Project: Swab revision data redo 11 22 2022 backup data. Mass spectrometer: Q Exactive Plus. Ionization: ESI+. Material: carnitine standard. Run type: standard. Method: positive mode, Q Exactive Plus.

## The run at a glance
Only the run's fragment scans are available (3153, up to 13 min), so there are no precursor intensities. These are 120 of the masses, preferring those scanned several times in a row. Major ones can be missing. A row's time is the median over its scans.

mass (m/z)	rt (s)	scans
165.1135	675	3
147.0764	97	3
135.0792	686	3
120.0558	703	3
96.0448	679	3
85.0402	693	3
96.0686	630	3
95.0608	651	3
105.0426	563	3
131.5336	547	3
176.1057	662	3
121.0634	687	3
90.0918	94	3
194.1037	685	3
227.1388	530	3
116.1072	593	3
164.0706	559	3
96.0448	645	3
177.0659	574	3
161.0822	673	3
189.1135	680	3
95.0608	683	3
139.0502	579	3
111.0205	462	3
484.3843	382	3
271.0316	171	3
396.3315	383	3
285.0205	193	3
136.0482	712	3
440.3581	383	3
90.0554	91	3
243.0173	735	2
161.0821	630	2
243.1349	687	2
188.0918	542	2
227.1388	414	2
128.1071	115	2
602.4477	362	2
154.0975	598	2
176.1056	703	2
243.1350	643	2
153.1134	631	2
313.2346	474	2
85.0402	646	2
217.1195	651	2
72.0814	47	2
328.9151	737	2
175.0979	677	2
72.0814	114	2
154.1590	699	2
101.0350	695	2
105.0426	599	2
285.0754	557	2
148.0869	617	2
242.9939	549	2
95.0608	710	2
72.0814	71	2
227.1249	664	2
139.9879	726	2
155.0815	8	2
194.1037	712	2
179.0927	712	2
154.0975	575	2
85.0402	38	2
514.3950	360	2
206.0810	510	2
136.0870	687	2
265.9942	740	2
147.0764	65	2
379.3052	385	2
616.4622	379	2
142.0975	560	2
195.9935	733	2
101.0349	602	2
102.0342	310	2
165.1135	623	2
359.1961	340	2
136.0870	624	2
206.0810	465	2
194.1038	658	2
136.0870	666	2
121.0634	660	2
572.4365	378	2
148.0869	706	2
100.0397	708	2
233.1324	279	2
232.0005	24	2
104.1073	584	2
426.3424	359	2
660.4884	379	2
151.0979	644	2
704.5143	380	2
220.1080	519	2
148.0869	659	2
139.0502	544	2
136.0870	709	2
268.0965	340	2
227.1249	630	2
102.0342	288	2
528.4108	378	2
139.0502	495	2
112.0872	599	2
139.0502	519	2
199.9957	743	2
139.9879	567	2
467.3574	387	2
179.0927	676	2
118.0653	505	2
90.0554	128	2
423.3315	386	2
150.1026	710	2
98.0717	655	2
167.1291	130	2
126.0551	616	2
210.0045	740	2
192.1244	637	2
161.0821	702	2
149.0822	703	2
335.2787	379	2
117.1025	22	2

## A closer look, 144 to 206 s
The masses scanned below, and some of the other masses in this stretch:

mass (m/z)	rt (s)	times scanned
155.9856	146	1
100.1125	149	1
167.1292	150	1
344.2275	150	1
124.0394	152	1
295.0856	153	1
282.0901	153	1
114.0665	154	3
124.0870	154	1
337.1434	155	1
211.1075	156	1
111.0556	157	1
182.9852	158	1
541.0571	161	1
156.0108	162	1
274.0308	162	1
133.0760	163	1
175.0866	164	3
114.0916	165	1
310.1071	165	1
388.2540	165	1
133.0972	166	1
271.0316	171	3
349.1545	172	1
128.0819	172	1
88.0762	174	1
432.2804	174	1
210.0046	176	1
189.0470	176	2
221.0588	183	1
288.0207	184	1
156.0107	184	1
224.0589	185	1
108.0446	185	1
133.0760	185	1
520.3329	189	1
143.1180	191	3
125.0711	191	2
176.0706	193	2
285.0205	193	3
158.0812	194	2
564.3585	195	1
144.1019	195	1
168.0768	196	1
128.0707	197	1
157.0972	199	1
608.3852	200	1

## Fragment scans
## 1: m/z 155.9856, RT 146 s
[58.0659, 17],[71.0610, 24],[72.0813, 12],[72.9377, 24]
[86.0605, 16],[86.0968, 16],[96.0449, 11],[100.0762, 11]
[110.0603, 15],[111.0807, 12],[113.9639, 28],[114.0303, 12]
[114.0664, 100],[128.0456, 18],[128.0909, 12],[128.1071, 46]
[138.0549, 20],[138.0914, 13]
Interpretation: Unknown.

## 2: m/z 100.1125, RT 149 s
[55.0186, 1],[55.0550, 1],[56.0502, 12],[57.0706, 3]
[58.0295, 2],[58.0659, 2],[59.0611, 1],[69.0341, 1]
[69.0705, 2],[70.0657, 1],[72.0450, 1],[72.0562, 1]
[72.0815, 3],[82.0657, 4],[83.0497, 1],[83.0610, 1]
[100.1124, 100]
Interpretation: Ion formula probably C6H14N+. (p = 0.74).
Assigned peaks:
100.1124: precursor
72.0815: C4H10N+ (loss of C2H4)
70.0657: C4H8N+ (loss of C2H6)
69.0705: C5H9+ (loss of CH5N)
58.0659: C3H8N+ (loss of C3H6)
57.0706: C4H9+ (loss of C2H5N)
56.0502: C3H6N+ (loss of C3H8)
55.0550: C4H7+ (loss of C2H7N)

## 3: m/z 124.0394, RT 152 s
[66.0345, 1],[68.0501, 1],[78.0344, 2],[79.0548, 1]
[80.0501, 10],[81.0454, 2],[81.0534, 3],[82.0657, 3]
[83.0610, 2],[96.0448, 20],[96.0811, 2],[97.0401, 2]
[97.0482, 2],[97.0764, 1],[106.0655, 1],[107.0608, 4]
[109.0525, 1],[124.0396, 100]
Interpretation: Likely nicotinic acid, O=C(O)c1cccnc1 (C6H5NO2, [M+H]+). (p = 0.86).
Ranked candidates for C6H5NO2 [M+H]+:
0.86 nicotinic acid, O=C(O)c1cccnc1
0.14 something else
Assigned peaks:
124.0396: precursor
96.0448: C5H6NO+ (loss of CO)
80.0501: C5H6N+ (loss of CO2)
78.0344: C5H4N+ (loss of CH2O2)
68.0501: C4H6N+ (loss of C2O2)

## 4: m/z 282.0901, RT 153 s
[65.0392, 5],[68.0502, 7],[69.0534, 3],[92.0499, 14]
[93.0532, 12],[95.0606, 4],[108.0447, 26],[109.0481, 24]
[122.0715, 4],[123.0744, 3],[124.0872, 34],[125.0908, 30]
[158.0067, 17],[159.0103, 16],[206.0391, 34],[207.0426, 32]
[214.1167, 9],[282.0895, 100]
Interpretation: Fragments with one fitting formula: 124.0872 C6H10N3+, 122.0715 C6H8N3+, 108.0447 C6H6NO+, 95.0606 C5H7N2+, 92.0499 C6H6N+, 68.0502 C4H6N+, 65.0392 C5H5+.

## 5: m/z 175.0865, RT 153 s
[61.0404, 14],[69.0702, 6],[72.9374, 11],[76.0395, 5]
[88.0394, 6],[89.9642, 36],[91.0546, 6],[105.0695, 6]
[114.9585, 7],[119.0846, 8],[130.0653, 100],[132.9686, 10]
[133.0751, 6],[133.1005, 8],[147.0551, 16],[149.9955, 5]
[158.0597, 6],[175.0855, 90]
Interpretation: Ion C10H11N2O+, likely [M+H]+ of C10H10N2O; structure open. (p = 0.86).
Assigned peaks:
175.0855: precursor
158.0597: C10H8NO+ (loss of NH3)
147.0551: C8H7N2O+ (loss of C2H4)
130.0653: C9H8N+ (loss of CH3NO)
105.0695: C8H9+ (loss of C2H2N2O)
91.0546: C7H7+ (loss of C3H4N2O)

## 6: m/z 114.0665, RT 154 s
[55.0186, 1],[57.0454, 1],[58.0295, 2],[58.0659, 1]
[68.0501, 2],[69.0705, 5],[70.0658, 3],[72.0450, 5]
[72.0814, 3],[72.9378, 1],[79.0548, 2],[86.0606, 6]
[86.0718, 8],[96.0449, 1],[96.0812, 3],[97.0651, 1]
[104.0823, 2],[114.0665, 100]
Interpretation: The ion is C4H8N3O+.

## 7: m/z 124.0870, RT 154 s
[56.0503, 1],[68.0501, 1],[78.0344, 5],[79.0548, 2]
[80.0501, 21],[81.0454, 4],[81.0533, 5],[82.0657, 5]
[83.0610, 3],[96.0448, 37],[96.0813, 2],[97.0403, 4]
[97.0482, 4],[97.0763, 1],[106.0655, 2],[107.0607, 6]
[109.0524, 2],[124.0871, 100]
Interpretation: Ion C6H10N3+, likely [M+H]+ of C6H9N3; structure open.

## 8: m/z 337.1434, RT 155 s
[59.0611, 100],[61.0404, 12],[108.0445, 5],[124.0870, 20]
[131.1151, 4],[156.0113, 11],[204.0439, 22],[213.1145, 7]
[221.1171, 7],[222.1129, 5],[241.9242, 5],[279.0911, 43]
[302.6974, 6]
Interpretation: Fragments with one fitting formula: 124.0870 C6H10N3+, 59.0611 C2H7N2+.

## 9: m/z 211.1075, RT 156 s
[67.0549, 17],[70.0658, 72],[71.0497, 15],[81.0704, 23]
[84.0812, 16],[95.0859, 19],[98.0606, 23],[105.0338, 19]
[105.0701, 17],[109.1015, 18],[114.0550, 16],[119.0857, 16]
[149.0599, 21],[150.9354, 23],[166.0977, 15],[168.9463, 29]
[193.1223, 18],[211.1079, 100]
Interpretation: Ion C10H15N2O3+, likely [M+H]+ of C10H14N2O3; structure open. (p = 0.77).
Assigned peaks:
211.1079: precursor
149.0599: C9H9O2+ (loss of CH6N2O)
119.0857: C9H11+ (loss of CH4N2O3)
114.0550: C5H8NO2+ (loss of C5H7NO)
109.1015: C8H13+
105.0701: C8H9+
105.0338: C7H5O+
98.0606: C5H8NO+
95.0859: C7H11+
84.0812: C5H10N+
81.0704: C6H9+
71.0497: C4H7O+
70.0658: C4H8N+
67.0549: C5H7+

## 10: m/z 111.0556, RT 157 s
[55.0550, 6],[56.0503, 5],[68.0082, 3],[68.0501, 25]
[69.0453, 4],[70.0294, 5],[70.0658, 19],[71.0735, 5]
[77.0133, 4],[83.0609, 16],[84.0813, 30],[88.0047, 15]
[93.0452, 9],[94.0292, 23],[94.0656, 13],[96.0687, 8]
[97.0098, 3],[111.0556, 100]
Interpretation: Precursor loses NH3 to 94.0292, H2O to 93.0452, CO to 83.0609, HNCO to 68.0501. Fragments with one fitting formula: 94.0292 C5H4NO+, 93.0452 C5H5N2+, 83.0609 C4H7N2+, 70.0294 C3H4NO+, 69.0453 C3H5N2+, 68.0501 C4H6N+, 56.0503 C3H6N+, 55.0550 C4H7+.

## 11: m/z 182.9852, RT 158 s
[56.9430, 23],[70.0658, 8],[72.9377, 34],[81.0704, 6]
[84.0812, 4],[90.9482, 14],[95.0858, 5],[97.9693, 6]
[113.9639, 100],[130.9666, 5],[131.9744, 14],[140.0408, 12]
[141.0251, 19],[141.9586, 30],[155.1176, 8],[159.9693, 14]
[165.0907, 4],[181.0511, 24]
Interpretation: Probably not a sample metabolite as such: iron adduct ion, FeC5H7N2O2+. (p = 0.91)

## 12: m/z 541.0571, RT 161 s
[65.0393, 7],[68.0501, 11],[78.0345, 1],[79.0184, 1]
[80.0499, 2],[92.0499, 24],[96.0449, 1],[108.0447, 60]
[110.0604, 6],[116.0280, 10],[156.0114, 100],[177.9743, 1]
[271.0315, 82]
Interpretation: The ion at 271.0315 would be the monomer if this is a proton-bound dimer. Fragments with one fitting formula: 110.0604 C6H8NO+, 108.0447 C6H6NO+, 92.0499 C6H6N+, 68.0501 C4H6N+, 65.0393 C5H5+.

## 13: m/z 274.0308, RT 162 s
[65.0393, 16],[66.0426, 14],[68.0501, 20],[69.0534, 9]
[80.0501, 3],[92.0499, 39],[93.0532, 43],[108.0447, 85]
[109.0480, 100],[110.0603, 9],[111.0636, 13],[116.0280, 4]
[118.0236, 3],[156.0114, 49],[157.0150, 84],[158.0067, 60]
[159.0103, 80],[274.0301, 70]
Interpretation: Fragments with one fitting formula: 108.0447 C6H6NO+, 92.0499 C6H6N+, 68.0501 C4H6N+, 65.0393 C5H5+. Candidate ion formulas, none certain: C9H12N3O3S2+ 0.43.

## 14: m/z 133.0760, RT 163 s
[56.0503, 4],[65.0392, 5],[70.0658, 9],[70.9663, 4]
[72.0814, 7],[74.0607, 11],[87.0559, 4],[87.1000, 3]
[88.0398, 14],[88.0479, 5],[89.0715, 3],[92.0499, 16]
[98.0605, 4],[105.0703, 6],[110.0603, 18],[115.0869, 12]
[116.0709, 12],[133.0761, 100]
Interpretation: The ion is C8H9N2+.

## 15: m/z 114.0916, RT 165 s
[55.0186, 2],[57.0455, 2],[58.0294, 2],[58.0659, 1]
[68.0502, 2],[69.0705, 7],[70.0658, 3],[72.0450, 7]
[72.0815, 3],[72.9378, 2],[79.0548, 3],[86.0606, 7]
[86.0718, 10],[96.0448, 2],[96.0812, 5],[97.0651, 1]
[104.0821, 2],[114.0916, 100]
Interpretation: The ion is C6H12NO+. (p = 0.98).
Ranked candidates for C6H11NO [M+H]+:
0.05 2,3,4,5-tetrahydro-1H-azepin-7-ol, OC1=CCCCCN1
0.05 2-iminohexanal, CCCCC(=N)C=O
0.90 something else
Assigned peaks:
114.0916: precursor
97.0651: C6H9O+ (loss of NH3)
96.0812: C6H10N+ (loss of H2O)
86.0606: C4H8NO+ (loss of C2H4)
79.0548: C6H7+ (loss of H2O + NH3)
72.0815: C4H10N+ (loss of C2H2O)
72.0450: C3H6NO+ (loss of C3H6)
70.0658: C4H8N+ (loss of C2H4O)
69.0705: C5H9+ (loss of CH3NO)
68.0502: C4H6N+ (loss of C2H6O)
58.0659: C3H8N+ (loss of C3H4O)
58.0294: C2H4NO+ (loss of C4H8)
55.0186: C3H3O+ (loss of C3H9N)

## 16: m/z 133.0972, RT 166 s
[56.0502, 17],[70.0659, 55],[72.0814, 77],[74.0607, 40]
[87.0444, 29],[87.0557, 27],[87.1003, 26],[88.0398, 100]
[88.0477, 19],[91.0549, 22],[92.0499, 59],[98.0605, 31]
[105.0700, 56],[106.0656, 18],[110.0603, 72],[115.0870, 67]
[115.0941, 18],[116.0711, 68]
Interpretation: Ion C5H13N2O2+, likely [M+H]+ of C5H12N2O2; structure open. (p = 0.80).
Assigned peaks:
116.0711: C5H10NO2+ (loss of NH3)
115.0870: C5H11N2O+ (loss of H2O)
98.0605: C5H8NO+ (loss of H2O + NH3)
88.0398: C3H6NO2+ (loss of C2H7N)
87.0557: C3H7N2O+ (loss of C2H6O)
87.0444: C4H7O2+ (loss of CH6N2)
74.0607: C3H8NO+ (loss of C2H5NO)
72.0814: C4H10N+ (loss of CH3NO2)
70.0659: C4H8N+ (loss of CH5NO2)
56.0502: C3H6N+ (loss of C2H7NO2)

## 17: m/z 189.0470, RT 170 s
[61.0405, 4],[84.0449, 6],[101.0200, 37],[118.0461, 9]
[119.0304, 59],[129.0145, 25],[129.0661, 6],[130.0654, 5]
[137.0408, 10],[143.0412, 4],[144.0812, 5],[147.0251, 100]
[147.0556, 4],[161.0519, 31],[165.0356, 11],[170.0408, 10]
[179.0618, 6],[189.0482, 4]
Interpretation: Precursor loses CO to 161.0519.

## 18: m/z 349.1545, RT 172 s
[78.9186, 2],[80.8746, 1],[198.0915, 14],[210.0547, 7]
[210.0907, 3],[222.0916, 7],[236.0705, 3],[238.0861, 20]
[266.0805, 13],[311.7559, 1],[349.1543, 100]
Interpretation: Ion formula probably C21H21N2O3+. (p = 0.73).
Assigned peaks:
349.1543: precursor
266.0805: C16H12NO3+ (loss of C5H9N)
238.0861: C15H12NO2+
236.0705: C15H10NO2+
222.0916: C15H12NO+
210.0907: C14H12NO+
210.0547: C13H8NO2+
198.0915: C13H12NO+

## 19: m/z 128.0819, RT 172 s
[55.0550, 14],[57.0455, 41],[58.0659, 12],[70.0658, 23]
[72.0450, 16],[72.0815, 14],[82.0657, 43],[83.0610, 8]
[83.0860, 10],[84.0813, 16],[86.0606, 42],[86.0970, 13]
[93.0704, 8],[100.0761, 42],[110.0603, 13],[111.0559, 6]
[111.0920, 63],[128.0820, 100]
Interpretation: The ion is C5H10N3O+.

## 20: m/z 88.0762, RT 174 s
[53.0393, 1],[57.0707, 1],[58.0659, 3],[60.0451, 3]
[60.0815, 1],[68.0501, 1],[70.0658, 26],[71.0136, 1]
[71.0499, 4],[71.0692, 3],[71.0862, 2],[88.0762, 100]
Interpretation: Ion C4H10NO+, likely [M+H]+ of C4H9NO; structure open. (p = 0.80).
Ranked candidates for C4H9NO [M+H]+:
0.07 2-methylazetidin-2-ol, CC1(O)CCN1
0.05 3-aminobut-3-en-2-ol, C=C(N)C(C)O
0.03 1-imino-2-methylpropan-2-ol, CC(C)(O)C=N
0.85 something else
Assigned peaks:
88.0762: precursor
71.0499: C4H7O+ (loss of NH3)
70.0658: C4H8N+ (loss of H2O)
60.0451: C2H6NO+ (loss of C2H4)
58.0659: C3H8N+ (loss of CH2O)
53.0393: C4H5+ (loss of H2O + NH3)

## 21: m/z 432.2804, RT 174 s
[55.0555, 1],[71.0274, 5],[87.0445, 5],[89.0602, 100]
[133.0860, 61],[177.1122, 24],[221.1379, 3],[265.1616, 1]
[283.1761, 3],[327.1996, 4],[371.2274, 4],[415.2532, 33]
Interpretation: Likely Nonaethylene glycol, OCCOCCOCCOCCOCCOCCOCCOCCOCCO (C18H38O10, [M+NH4]+). (p = 0.88).
Ranked candidates for C18H38O10 [M+NH4]+:
0.88 Nonaethylene glycol, OCCOCCOCCOCCOCCOCCOCCOCCOCCO
0.12 something else
Assigned peaks:
415.2532: C18H39O10+ (loss of NH3)
177.1122: C8H17O4+ from *CCOCCOCCOCCO
133.0860: C6H13O3+ from *CCOCCOCCO
89.0602: C4H9O2+ from *CCOCCO
87.0445: C4H7O2+

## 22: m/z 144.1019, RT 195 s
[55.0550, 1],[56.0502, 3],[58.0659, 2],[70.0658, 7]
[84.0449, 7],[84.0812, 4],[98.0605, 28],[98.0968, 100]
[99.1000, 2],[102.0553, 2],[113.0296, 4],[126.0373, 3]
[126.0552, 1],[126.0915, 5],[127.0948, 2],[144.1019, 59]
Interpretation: The ion is C7H14NO2+. (p = 1.00).
Assigned peaks:
144.1019: precursor
126.0915: C7H12NO+ (loss of H2O)
98.0968: C6H12N+ (loss of CH2O2)
98.0605: C5H8NO+ (loss of C2H6O)
84.0812: C5H10N+ (loss of C2H4O2)
84.0449: C4H6NO+ (loss of C3H8O)
70.0658: C4H8N+ (loss of C3H6O2)

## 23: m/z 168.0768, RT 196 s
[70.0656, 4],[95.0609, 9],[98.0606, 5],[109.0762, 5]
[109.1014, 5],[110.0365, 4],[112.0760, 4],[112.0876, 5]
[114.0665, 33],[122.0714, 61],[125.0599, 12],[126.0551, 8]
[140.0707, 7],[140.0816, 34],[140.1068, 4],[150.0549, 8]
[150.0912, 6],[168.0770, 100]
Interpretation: The ion is C7H10N3O2+. (p = 0.98).
Assigned peaks:
168.0770: precursor
140.0816: C6H10N3O+ (loss of CO)
126.0551: C6H8NO2+ (loss of CH2N2)
122.0714: C6H8N3+ (loss of CH2O2)
114.0665: C4H8N3O+ (loss of C3H2O)
112.0876: C5H10N3+ (loss of C2O2)
112.0760: C6H10NO+ (loss of CN2O)
109.0762: C6H9N2+ (loss of CHNO2)
98.0606: C5H8NO+ (loss of C2H2N2O)
95.0609: C5H7N2+ (loss of C2H3NO2)
70.0656: C4H8N+ (loss of C3H2N2O2)

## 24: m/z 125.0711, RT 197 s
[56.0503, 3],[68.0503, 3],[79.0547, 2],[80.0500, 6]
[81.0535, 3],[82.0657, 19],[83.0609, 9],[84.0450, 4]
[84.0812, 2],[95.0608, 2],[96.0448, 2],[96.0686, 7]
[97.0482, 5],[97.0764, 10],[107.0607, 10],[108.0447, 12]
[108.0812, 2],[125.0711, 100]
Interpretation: The ion is C6H9N2O+. (p = 1.00).
Assigned peaks:
125.0711: precursor
108.0447: C6H6NO+ (loss of NH3)
107.0607: C6H7N2+ (loss of H2O)
97.0764: C5H9N2+ (loss of CO)
96.0448: C5H6NO+ (loss of CH3N)
95.0608: C5H7N2+ (loss of CH2O)
84.0450: C4H6NO+ (loss of C2H3N)
83.0609: C4H7N2+ (loss of C2H2O)
82.0657: C5H8N+ (loss of HNCO)
80.0500: C5H6N+ (loss of CH3NO)
68.0503: C4H6N+ (loss of C2H3NO)
56.0503: C3H6N+ (loss of C3H3NO)

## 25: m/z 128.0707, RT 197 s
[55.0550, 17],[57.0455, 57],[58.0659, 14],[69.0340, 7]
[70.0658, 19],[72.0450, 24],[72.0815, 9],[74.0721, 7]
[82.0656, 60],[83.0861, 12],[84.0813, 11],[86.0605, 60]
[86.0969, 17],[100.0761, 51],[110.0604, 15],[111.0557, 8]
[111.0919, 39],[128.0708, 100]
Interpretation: The ion is C6H10NO2+. (p = 0.92).
Assigned peaks:
128.0708: precursor
110.0604: C6H8NO+ (loss of H2O)
100.0761: C5H10NO+ (loss of CO)
86.0605: C4H8NO+ (loss of C2H2O)
84.0813: C5H10N+ (loss of CO2)
82.0656: C5H8N+ (loss of CH2O2)
72.0815: C4H10N+ (loss of C2O2)
72.0450: C3H6NO+ (loss of C3H4O)
70.0658: C4H8N+ (loss of C2H2O2)
69.0340: C4H5O+ (loss of C2H5NO)
58.0659: C3H8N+ (loss of C3H2O2)
55.0550: C4H7+ (loss of C2H3NO2)

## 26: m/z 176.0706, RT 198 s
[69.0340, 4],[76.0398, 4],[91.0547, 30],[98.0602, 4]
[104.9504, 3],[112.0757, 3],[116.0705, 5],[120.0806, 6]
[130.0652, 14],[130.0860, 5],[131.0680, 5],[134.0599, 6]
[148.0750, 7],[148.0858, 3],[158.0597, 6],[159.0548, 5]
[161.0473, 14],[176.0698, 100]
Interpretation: The ion is C10H10NO2+. (p = 1.00).
Assigned peaks:
176.0698: precursor
161.0473: C9H7NO2+•
158.0597: C10H8NO+ (loss of H2O)
148.0750: C9H10NO+ (loss of CO)
134.0599: C8H8NO+ (loss of C2H2O)
130.0652: C9H8N+ (loss of CH2O2)
120.0806: C8H10N+ (loss of C2O2)
91.0547: C7H7+ (loss of C3H3NO2)
76.0398: C2H6NO2+
69.0340: C4H5O+

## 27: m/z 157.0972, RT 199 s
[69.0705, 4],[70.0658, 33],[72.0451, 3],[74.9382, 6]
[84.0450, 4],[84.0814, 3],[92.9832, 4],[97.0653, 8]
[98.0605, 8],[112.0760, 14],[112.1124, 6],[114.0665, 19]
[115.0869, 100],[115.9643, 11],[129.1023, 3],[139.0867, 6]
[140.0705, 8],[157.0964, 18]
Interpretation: Ion C7H13N2O2+, likely [M+H]+ of C7H12N2O2; structure open. (p = 0.84).
Assigned peaks:
157.0964: precursor
140.0705: C7H10NO2+ (loss of NH3)
139.0867: C7H11N2O+ (loss of H2O)
115.0869: C5H11N2O+ (loss of C2H2O)
112.0760: C6H10NO+ (loss of CH3NO)
98.0605: C5H8NO+ (loss of C2H5NO)
97.0653: C6H9O+ (loss of CH4N2O)
70.0658: C4H8N+ (loss of C3H5NO2)
69.0705: C5H9+ (loss of C2H4N2O2)

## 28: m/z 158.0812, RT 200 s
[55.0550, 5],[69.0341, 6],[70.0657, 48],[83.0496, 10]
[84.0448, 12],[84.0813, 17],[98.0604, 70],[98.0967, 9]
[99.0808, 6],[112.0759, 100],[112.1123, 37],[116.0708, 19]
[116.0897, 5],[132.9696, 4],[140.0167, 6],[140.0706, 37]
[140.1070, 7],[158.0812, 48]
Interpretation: The ion is C7H12NO3+. (p = 1.00).
Assigned peaks:
158.0812: precursor
140.0706: C7H10NO2+ (loss of H2O)
116.0708: C5H10NO2+ (loss of C2H2O)
112.0759: C6H10NO+ (loss of CH2O2)
99.0808: C6H11O+ (loss of CHNO2)
98.0604: C5H8NO+ (loss of C2H4O2)
84.0813: C5H10N+ (loss of C2H2O3)
84.0448: C4H6NO+ (loss of C3H6O2)
83.0496: C5H7O+ (loss of C2H5NO2)
70.0657: C4H8N+ (loss of C3H4O3)
69.0341: C4H5O+ (loss of C3H7NO2)
55.0550: C4H7+

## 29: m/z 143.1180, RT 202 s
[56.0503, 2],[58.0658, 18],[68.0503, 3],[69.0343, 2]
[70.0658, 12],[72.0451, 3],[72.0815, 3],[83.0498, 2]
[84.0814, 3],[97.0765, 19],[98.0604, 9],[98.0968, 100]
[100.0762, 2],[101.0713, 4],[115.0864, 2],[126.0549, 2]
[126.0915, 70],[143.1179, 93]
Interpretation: Ion C7H15N2O+, likely [M+H]+ of C7H14N2O; structure open. (p = 0.73).
Assigned peaks:
143.1179: precursor
126.0915: C7H12NO+ (loss of NH3)
98.0968: C6H12N+ (loss of CH3NO)
98.0604: C5H8NO+ (loss of C2H7N)
97.0765: C5H9N2+ (loss of C2H6O)
70.0658: C4H8N+ (loss of C3H7NO)
58.0658: C3H8N+ (loss of C4H7NO)

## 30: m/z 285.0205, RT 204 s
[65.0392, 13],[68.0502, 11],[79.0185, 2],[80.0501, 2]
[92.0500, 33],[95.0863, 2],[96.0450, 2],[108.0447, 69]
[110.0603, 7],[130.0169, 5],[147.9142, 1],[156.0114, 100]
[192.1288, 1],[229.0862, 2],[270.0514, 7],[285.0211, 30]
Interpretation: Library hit: Sulfachloropyridazine; C10H9ClN4O2S; [M+H]+; Nc1ccc(S(=O)(=O)Nc2ccc(Cl)nn2)cc1. Stereochemistry is not determined.
Assigned peaks:
285.0211: precursor
156.0114: C6H6NO2S+ from *S(=O)(=O)c1ccc(N)cc1
130.0169: C4H5ClN3+ from *Nc1ccc(Cl)nn1
110.0603: C6H8NO+
108.0447: C6H6NO+
96.0450: C5H6NO+
92.0500: C6H6N+ from *c1ccc(N)cc1
80.0501: C5H6N+
79.0185: C5H3O+
68.0502: C4H6N+
65.0392: C5H5+

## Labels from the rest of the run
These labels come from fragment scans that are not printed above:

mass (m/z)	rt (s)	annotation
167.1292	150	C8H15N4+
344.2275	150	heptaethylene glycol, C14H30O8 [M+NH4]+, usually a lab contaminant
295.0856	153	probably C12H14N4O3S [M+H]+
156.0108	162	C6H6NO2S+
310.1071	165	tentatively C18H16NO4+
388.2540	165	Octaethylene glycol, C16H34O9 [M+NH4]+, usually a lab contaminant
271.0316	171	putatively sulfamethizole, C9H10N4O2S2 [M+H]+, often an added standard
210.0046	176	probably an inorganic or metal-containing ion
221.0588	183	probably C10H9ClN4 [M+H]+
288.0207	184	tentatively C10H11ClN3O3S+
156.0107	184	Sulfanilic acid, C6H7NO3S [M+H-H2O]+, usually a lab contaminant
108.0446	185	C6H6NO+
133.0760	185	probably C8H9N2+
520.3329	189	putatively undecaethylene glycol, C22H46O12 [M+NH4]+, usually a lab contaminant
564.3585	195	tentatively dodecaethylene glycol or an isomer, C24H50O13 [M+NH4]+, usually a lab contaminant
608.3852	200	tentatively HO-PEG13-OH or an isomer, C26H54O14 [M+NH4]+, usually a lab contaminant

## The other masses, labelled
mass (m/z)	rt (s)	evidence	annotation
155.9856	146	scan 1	not assigned
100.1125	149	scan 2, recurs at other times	tentatively C6H14N+ (perhaps background, or a peak's tail)
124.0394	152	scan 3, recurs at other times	likely nicotinic acid, C6H5NO2 [M+H]+ (perhaps background, or a peak's tail)
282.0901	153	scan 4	not assigned
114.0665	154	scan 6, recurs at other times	probably C4H8N3O+ (perhaps background, or a peak's tail)
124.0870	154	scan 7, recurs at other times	probably C6H9N3 [M+H]+ (perhaps background, or a peak's tail)
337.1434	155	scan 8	not assigned
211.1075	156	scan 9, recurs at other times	probably C10H14N2O3 [M+H]+ (perhaps background, or a peak's tail)
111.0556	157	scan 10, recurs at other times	not assigned (perhaps background, or a peak's tail)
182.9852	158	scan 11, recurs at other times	probably an iron adduct ion (perhaps background, or a peak's tail)
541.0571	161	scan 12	not assigned
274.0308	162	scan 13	not assigned
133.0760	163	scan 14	probably C8H9N2+
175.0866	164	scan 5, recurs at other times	probably C10H10N2O [M+H]+ (perhaps background, or a peak's tail)
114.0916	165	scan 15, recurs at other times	C6H12NO+ (perhaps background, or a peak's tail)
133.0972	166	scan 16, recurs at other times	probably C5H12N2O2 [M+H]+ (perhaps background, or a peak's tail)
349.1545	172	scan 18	tentatively C21H21N2O3+
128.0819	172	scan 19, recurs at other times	probably C5H10N3O+ (perhaps background, or a peak's tail)
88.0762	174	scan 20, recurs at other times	probably C4H9NO [M+H]+ (perhaps background, or a peak's tail)
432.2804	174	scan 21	likely Nonaethylene glycol, C18H38O10 [M+NH4]+, usually a lab contaminant
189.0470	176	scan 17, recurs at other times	not assigned (perhaps background, or a peak's tail)
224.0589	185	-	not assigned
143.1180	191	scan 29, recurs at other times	probably C7H14N2O [M+H]+ (perhaps background, or a peak's tail)
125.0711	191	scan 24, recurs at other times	C6H9N2O+ (perhaps background, or a peak's tail)
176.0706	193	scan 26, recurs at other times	C10H10NO2+ (perhaps background, or a peak's tail)
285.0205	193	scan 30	putatively Sulfachloropyridazine, C10H9ClN4O2S [M+H]+, often an added standard
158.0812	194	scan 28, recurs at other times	C7H12NO3+ (perhaps background, or a peak's tail)
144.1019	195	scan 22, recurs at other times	C7H14NO2+ (perhaps background, or a peak's tail)
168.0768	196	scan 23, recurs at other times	C7H10N3O2+ (perhaps background, or a peak's tail)
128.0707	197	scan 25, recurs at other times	C6H10NO2+ (perhaps background, or a peak's tail)
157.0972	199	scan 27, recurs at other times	probably C7H12N2O2 [M+H]+ (perhaps background, or a peak's tail)